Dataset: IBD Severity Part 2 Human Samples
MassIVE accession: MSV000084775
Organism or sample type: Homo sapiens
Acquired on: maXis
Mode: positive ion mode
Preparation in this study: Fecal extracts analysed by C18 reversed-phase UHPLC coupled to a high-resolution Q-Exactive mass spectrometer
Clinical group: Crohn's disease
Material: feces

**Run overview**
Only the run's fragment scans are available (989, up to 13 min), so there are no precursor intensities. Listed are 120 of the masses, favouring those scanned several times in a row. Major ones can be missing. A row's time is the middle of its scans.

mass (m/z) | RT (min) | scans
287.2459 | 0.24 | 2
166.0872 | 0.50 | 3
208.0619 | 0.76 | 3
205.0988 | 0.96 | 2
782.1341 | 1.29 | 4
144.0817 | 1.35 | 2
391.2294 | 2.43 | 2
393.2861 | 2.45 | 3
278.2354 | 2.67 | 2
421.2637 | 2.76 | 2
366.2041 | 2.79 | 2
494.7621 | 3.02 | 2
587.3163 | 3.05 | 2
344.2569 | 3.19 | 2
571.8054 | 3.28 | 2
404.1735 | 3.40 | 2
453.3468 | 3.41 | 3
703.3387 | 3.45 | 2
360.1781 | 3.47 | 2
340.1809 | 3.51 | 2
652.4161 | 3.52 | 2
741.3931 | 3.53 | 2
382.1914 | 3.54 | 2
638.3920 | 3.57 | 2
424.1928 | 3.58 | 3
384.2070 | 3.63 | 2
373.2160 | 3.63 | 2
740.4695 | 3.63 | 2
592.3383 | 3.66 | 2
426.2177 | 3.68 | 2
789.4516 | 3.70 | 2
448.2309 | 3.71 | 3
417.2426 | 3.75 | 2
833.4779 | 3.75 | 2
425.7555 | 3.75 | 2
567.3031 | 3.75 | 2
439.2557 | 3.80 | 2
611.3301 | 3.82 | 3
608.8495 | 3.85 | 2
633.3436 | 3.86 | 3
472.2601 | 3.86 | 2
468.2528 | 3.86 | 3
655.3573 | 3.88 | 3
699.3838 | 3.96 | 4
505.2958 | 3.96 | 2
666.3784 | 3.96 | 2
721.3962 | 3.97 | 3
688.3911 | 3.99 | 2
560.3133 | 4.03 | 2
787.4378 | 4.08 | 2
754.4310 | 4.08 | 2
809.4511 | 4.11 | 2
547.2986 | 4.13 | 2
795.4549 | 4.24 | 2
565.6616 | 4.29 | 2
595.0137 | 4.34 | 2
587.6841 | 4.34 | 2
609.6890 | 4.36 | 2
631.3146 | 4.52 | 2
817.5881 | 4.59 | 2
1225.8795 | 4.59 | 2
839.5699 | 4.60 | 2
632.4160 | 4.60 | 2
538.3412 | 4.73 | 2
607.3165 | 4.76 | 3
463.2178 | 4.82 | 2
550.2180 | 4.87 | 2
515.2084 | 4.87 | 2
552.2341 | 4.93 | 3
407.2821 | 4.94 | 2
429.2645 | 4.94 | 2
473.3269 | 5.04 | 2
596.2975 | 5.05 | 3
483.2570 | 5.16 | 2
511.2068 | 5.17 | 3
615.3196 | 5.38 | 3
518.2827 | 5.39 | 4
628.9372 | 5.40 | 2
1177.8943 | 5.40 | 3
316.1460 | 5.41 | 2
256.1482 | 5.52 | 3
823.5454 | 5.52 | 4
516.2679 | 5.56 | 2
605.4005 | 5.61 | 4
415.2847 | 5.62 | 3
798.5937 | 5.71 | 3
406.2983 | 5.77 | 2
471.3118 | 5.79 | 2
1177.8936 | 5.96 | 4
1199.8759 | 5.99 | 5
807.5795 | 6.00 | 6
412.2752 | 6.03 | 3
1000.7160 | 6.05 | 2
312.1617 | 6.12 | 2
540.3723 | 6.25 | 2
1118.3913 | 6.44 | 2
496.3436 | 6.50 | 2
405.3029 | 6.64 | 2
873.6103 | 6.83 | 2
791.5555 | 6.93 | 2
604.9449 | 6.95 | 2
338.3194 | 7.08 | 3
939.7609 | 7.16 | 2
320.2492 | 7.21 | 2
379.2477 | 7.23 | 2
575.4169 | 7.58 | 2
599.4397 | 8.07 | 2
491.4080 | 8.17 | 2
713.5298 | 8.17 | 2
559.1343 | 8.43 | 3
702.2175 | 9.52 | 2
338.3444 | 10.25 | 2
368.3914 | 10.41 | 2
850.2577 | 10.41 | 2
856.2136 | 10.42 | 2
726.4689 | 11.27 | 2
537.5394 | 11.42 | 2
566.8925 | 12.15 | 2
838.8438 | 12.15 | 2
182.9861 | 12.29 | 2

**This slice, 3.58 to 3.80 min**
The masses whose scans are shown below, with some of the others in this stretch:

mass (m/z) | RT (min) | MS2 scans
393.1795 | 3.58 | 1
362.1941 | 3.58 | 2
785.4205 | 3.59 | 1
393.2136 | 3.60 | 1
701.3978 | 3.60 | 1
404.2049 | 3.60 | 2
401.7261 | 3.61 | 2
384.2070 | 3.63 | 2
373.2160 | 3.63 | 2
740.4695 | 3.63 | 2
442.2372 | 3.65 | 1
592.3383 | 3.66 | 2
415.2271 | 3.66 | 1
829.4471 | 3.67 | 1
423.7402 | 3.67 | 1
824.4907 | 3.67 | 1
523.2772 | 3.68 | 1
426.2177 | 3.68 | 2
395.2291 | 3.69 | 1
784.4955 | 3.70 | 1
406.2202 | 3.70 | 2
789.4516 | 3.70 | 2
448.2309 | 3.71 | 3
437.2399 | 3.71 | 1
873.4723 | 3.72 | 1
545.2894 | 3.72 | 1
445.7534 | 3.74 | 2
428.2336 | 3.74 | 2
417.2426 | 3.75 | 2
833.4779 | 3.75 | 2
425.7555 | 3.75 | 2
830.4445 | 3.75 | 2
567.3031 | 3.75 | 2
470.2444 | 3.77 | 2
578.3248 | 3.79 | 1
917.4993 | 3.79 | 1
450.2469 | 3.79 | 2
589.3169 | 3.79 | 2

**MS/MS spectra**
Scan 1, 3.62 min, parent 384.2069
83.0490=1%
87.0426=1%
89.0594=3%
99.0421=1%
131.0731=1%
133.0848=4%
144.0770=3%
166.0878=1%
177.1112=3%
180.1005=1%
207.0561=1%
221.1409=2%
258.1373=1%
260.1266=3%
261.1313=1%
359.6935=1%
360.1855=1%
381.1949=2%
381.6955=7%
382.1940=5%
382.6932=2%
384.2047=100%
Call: Low-mass fragments fit 89.0594 C4H9O2+, 83.0490 C5H7O+. Possible markers: 89.0594 (polyethylene glycol unit).

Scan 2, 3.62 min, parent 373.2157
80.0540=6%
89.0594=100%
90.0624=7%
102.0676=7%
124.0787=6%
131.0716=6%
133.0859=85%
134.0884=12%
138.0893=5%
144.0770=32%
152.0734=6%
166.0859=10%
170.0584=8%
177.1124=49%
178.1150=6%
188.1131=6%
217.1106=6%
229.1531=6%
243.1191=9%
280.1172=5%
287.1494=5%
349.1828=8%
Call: Reads as magnesium adduct ion (MgC17H35NO4S+). Confidence 0.54.

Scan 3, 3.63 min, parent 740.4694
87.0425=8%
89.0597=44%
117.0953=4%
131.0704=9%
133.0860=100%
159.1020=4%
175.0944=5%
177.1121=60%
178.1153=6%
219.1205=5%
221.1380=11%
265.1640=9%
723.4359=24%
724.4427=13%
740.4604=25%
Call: Mass differences fit NH3 to 723.4359. Tentatively HO-PEG16-OH, OCCOCCOCCOCCOCCOCCOCCOCCOCCOCCOCCOCCOCCOCCOCCOCCO (C32H66O17, [M+NH4]+). Confidence 0.67. Likely class: Organooxygen compounds.
Ranked candidates for C32H66O17 [M+NH4]+: HO-PEG16-OH, OCCOCCOCCOCCOCCOCCOCCOCCOCCOCCOCCOCCOCCOCCOCCOCCO (67%); none of these (33%)

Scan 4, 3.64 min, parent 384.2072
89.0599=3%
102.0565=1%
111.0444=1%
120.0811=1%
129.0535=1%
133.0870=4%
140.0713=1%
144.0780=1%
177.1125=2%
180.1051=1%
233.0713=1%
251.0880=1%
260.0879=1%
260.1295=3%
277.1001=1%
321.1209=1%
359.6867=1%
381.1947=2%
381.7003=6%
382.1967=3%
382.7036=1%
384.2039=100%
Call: Low-mass fragments fit 120.0811 C8H10N+, 111.0444 C6H7O2+, 89.0599 C4H9O2+. Possible markers: 120.0811 (phenylalanine immonium), 89.0599 (polyethylene glycol unit).

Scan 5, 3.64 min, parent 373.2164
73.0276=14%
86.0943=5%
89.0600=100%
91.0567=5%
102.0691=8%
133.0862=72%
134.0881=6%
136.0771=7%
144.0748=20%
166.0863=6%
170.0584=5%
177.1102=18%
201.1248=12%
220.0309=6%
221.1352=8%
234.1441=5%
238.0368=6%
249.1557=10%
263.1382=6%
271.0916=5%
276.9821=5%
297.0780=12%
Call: Low-mass fragments fit 166.0863 C9H12NO2+, 133.0862 C6H13O3+, 89.0600 C4H9O2+. Possible markers: 133.0862 (polyethylene glycol unit), 89.0600 (polyethylene glycol unit).

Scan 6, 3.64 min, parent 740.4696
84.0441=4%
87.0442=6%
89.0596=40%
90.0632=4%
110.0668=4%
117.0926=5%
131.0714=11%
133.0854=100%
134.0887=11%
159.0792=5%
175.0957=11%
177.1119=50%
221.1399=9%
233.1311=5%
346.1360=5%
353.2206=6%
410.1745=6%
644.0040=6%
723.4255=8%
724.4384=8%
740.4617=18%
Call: Tentatively HO-PEG16-OH, OCCOCCOCCOCCOCCOCCOCCOCCOCCOCCOCCOCCOCCOCCOCCOCCO (C32H66O17, [M+NH4]+). Confidence 0.66. Likely class: Organooxygen compounds.
Ranked candidates for C32H66O17 [M+NH4]+: HO-PEG16-OH, OCCOCCOCCOCCOCCOCCOCCOCCOCCOCCOCCOCCOCCOCCOCCOCCO (66%); none of these (34%)

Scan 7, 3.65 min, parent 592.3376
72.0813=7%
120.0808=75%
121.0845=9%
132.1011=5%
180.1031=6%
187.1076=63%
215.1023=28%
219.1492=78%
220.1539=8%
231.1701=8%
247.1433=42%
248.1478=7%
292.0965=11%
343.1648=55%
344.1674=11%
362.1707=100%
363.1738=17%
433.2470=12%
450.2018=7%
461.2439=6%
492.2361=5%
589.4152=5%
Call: C29H46N5O8+; most likely C29H45N5O8 as [M+H]+. No structure assigned. Confidence 0.96.
Ranked candidates for C29H45N5O8 [M+H]+: CCC(C)C(NC(=O)C(NC(=O)C(Cc1ccccc1)NC(=O)C(NC(=O)C(N)CC(=O)O)C(C)C)C(C)C)C(=O)O (in silico) (5%); CC(C)CC(NC(=O)C(NC(=O)C(Cc1ccccc1)NC(=O)C(NC(=O)C(N)CC(=O)O)C(C)C)C(C)C)C(=O)O (in silico) (5%); none of these (90%)

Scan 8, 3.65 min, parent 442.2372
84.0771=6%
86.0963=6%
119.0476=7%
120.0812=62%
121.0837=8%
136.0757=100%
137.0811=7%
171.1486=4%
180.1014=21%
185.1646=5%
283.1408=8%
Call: Assigned product ions: 180.1014 C10H14NO2+, 136.0757 C8H10NO+, 120.0812 C8H10N+. C24H32N3O5+; most likely C24H31N3O5 as [M+H]+. No structure assigned. Confidence 0.93. Likely class: Carboxylic acids and derivatives.
Ranked candidates for C24H31N3O5 [M+H]+: Tyr-Phe-Leu, CC(C)CC(NC(=O)C(Cc1ccccc1)NC(=O)C(N)Cc1ccc(O)cc1)C(=O)O (9%); Phe-Tyr-Leu, CC(C)CC(NC(=O)C(Cc1ccc(O)cc1)NC(=O)C(N)Cc1ccccc1)C(=O)O (8%); Phe-Tyr-Ile, CCC(C)C(NC(=O)C(Cc1ccc(O)cc1)NC(=O)C(N)Cc1ccccc1)C(=O)O (6%); Tyr-Phe-Ile, CCC(C)C(NC(=O)C(Cc1ccccc1)NC(=O)C(N)Cc1ccc(O)cc1)C(=O)O (4%); none of these (73%)

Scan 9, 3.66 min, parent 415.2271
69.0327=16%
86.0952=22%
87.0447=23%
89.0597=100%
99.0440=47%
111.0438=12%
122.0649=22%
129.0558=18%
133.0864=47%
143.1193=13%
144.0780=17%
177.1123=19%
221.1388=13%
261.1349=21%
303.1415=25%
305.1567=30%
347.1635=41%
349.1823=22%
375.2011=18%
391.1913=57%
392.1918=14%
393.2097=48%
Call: Low-mass fragments fit 111.0438 C6H7O2+, 99.0440 C5H7O2+, 89.0597 C4H9O2+. Possible markers: 89.0597 (polyethylene glycol unit).

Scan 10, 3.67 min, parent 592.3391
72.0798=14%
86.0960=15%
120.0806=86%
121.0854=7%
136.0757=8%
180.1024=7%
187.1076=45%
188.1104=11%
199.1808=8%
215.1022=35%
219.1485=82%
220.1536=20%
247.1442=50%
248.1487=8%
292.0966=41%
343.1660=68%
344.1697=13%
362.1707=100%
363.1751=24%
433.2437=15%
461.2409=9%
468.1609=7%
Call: C29H46N5O8+; most likely C29H45N5O8 as [M+H]+. No structure assigned. Confidence 0.94.
Ranked candidates for C29H45N5O8 [M+H]+: CCC(C)C(NC(=O)C(NC(=O)C(Cc1ccccc1)NC(=O)C(NC(=O)C(N)CC(=O)O)C(C)C)C(C)C)C(=O)O (in silico) (5%); CC(C)CC(NC(=O)C(NC(=O)C(Cc1ccccc1)NC(=O)C(NC(=O)C(N)CC(=O)O)C(C)C)C(C)C)C(=O)O (in silico) (5%); none of these (90%)

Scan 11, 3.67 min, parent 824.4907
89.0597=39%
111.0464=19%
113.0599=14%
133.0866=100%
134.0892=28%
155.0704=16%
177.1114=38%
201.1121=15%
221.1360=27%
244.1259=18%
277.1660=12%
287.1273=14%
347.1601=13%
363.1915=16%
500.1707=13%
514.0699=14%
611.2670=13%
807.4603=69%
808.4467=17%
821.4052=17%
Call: Low-mass fragments fit 155.0704 C8H11O3+, 113.0599 C6H9O2+, 89.0597 C4H9O2+. Possible markers: 89.0597 (polyethylene glycol unit).

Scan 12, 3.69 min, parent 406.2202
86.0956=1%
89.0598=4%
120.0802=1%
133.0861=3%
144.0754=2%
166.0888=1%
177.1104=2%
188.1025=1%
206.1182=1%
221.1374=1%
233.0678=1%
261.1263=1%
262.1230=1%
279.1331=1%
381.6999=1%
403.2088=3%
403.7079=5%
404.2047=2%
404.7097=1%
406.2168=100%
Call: Low-mass fragments fit 133.0861 C6H13O3+, 120.0802 C8H10N+, 89.0598 C4H9O2+. Possible markers: 133.0861 (polyethylene glycol unit), 120.0802 (phenylalanine immonium), 89.0598 (polyethylene glycol unit).

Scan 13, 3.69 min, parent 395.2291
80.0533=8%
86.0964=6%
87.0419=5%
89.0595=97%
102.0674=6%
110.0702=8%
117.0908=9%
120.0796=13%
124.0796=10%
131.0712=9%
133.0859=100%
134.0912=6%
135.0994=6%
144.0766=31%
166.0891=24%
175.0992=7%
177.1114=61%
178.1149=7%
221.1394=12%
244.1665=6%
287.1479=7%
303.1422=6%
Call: Reads as magnesium adduct ion (MgC18H33N3O5+). Confidence 0.52.

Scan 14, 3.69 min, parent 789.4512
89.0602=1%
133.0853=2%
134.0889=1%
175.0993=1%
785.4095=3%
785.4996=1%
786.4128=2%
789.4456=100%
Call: Ion formula probably C34H70NaO18+. A better scan would help confirm this.

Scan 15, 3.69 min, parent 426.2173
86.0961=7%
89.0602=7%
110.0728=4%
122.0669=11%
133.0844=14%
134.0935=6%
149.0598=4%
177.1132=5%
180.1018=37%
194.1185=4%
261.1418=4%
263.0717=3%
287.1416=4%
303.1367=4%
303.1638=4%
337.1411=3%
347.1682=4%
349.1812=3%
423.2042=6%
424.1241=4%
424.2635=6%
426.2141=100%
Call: Assigned product ions: 180.1018 C10H14NO2+, 149.0598 C9H9O2+, 86.0961 C5H12N+. Ion formula probably C22H28N5O4+. Confidence 0.52.

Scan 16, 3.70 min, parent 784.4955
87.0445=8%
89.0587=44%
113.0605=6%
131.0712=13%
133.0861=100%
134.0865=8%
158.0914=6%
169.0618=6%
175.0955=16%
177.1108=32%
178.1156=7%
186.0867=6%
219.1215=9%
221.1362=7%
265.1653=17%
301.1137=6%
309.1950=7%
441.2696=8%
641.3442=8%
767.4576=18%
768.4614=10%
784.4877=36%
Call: The ion is C34H74NO18+. Another ion of the same compound would help confirm this. Confidence 0.90.

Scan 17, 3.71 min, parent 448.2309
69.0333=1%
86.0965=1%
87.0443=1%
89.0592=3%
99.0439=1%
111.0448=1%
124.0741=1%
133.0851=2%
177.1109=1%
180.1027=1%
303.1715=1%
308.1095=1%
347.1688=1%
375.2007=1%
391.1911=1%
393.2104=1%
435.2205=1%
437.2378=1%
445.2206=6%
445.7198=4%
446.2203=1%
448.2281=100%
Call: Low-mass fragments fit 99.0439 C5H7O2+, 89.0592 C4H9O2+, 87.0443 C4H7O2+, 86.0965 C5H12N+, 69.0333 C4H5O+. Possible markers: 89.0592 (polyethylene glycol unit).

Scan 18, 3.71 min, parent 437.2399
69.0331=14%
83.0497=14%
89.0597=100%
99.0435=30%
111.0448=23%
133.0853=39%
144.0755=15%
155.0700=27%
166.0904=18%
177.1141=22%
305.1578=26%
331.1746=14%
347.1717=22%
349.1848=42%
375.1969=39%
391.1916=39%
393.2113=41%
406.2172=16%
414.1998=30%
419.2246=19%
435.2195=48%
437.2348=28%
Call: Mass differences fit H2O to 419.2246. Low-mass fragments fit 155.0700 C8H11O3+, 99.0435 C5H7O2+, 89.0597 C4H9O2+, 69.0331 C4H5O+. Possible markers: 89.0597 (polyethylene glycol unit).

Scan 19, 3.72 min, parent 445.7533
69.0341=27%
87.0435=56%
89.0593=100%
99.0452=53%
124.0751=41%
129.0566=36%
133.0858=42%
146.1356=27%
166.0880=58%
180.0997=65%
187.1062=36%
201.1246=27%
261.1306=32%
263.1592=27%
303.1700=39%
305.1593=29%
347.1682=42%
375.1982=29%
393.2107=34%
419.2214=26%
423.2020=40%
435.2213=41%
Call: Low-mass fragments fit 133.0858 C6H13O3+, 124.0751 C7H10NO+, 89.0593 C4H9O2+, 87.0435 C4H7O2+. Possible markers: 133.0858 (polyethylene glycol unit), 89.0593 (polyethylene glycol unit).

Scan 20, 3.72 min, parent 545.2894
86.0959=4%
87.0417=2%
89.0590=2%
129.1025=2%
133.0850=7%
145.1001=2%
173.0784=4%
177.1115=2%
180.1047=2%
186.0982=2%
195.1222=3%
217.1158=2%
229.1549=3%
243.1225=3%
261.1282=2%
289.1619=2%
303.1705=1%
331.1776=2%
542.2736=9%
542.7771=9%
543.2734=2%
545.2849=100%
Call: Low-mass fragments fit 129.1025 C6H13N2O+, 89.0590 C4H9O2+, 86.0959 C5H12N+. Possible markers: 89.0590 (polyethylene glycol unit), 86.0959 (leucine or isoleucine immonium).

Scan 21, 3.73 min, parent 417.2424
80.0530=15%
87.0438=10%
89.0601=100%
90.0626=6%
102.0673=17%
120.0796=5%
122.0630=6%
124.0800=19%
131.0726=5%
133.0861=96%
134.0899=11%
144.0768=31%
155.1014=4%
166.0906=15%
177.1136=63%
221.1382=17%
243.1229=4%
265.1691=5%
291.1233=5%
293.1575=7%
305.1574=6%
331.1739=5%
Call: Reads as magnesium adduct ion (MgC13H37N4O9+). Confidence 0.59.

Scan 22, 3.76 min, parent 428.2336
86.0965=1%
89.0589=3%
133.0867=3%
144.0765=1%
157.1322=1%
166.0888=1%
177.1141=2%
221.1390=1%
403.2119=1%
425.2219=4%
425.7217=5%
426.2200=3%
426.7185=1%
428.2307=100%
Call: Low-mass fragments fit 144.0765 C5H10N3O2+, 86.0965 C5H12N+. Possible markers: 86.0965 (leucine or isoleucine immonium).

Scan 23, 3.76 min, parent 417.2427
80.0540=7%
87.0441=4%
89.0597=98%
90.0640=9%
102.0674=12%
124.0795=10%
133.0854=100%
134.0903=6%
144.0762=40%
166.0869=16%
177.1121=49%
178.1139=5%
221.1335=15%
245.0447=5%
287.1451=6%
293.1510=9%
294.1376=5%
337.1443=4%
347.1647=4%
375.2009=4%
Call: Reads as magnesium adduct ion (MgC13H37N4O9+). Confidence 0.59.

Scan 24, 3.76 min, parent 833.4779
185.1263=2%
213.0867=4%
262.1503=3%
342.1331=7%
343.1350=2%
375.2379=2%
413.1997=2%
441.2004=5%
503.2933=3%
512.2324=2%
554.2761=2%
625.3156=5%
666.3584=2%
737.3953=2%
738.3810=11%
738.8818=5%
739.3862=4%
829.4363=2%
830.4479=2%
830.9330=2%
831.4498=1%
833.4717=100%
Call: Ion formula probably C36H74NaO19+. A better scan would help confirm this.

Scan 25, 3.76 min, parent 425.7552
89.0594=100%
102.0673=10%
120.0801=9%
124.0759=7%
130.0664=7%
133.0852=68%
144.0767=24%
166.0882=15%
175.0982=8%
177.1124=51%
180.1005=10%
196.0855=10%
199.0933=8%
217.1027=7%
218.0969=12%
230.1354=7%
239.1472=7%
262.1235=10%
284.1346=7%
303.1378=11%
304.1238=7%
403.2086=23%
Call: Low-mass fragments fit 144.0767 C5H10N3O2+, 124.0759 C7H10NO+, 120.0801 C8H10N+, 89.0594 C4H9O2+. Possible markers: 89.0594 (polyethylene glycol unit).

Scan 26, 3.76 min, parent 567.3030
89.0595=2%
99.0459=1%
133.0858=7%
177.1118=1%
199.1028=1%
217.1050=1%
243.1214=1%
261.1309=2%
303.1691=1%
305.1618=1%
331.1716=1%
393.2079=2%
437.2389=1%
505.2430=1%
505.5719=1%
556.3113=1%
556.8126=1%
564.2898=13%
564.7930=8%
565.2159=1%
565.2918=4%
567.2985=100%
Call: Low-mass fragments fit 133.0858 C6H13O3+, 89.0595 C4H9O2+. Possible markers: 133.0858 (polyethylene glycol unit).

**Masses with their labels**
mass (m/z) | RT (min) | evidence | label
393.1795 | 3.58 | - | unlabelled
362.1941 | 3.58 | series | likely a PEG-type polymer or detergent, in a series 44.026 Da apart in neutral mass
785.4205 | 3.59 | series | likely a PEG-type polymer or detergent, in a series 44.026 Da apart in neutral mass
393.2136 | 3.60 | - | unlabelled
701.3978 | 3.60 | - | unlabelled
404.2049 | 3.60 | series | likely a PEG-type polymer or detergent, in a series 44.026 Da apart in neutral mass
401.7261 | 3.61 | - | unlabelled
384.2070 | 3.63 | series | likely a PEG-type polymer or detergent, in a series 44.026 Da apart in neutral mass
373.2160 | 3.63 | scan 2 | probably a magnesium adduct ion, in a PEG-type series, so probably a contaminant
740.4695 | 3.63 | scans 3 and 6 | tentatively HO-PEG16-OH, C32H66O17 [M+NH4]+, usually a lab contaminant
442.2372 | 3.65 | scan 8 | probably C24H31N3O5 [M+H]+
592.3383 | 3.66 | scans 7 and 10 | probably C29H45N5O8 [M+H]+
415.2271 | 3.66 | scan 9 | unlabelled
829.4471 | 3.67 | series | likely a PEG-type polymer or detergent, in a series 44.026 Da apart in neutral mass
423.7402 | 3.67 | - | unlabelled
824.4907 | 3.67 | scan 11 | unlabelled
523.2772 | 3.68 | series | likely a PEG-type polymer or detergent, in a series 44.026 Da apart in neutral mass
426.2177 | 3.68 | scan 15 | tentatively C22H28N5O4+
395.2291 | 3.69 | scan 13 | probably a magnesium adduct ion, in a PEG-type series, so probably a contaminant
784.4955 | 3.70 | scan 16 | probably C34H74NO18+, in a PEG-type series, so probably a contaminant
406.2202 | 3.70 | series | likely a PEG-type polymer or detergent, in a series 44.026 Da apart in neutral mass
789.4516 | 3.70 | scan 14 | tentatively C34H70NaO18+
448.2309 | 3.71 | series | likely a PEG-type polymer or detergent, in a series 44.026 Da apart in neutral mass
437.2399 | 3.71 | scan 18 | unlabelled
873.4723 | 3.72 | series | likely a PEG-type polymer or detergent, in a series 44.026 Da apart in neutral mass
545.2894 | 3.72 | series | likely a PEG-type polymer or detergent, in a series 44.026 Da apart in neutral mass
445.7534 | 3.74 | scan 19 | unlabelled
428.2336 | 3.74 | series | likely a PEG-type polymer or detergent, in a series 44.026 Da apart in neutral mass
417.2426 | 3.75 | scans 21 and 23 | probably a magnesium adduct ion, in a PEG-type series, so probably a contaminant
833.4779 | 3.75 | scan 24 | tentatively C36H74NaO19+
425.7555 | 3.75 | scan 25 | unlabelled
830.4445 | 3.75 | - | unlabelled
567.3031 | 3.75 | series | likely a PEG-type polymer or detergent, in a series 44.026 Da apart in neutral mass
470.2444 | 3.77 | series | likely a PEG-type polymer or detergent, in a series 44.026 Da apart in neutral mass
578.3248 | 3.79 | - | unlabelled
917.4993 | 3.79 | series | likely a PEG-type polymer or detergent, in a series 44.026 Da apart in neutral mass
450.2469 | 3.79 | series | likely a PEG-type polymer or detergent, in a series 44.026 Da apart in neutral mass
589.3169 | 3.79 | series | likely a PEG-type polymer or detergent, in a series 44.026 Da apart in neutral mass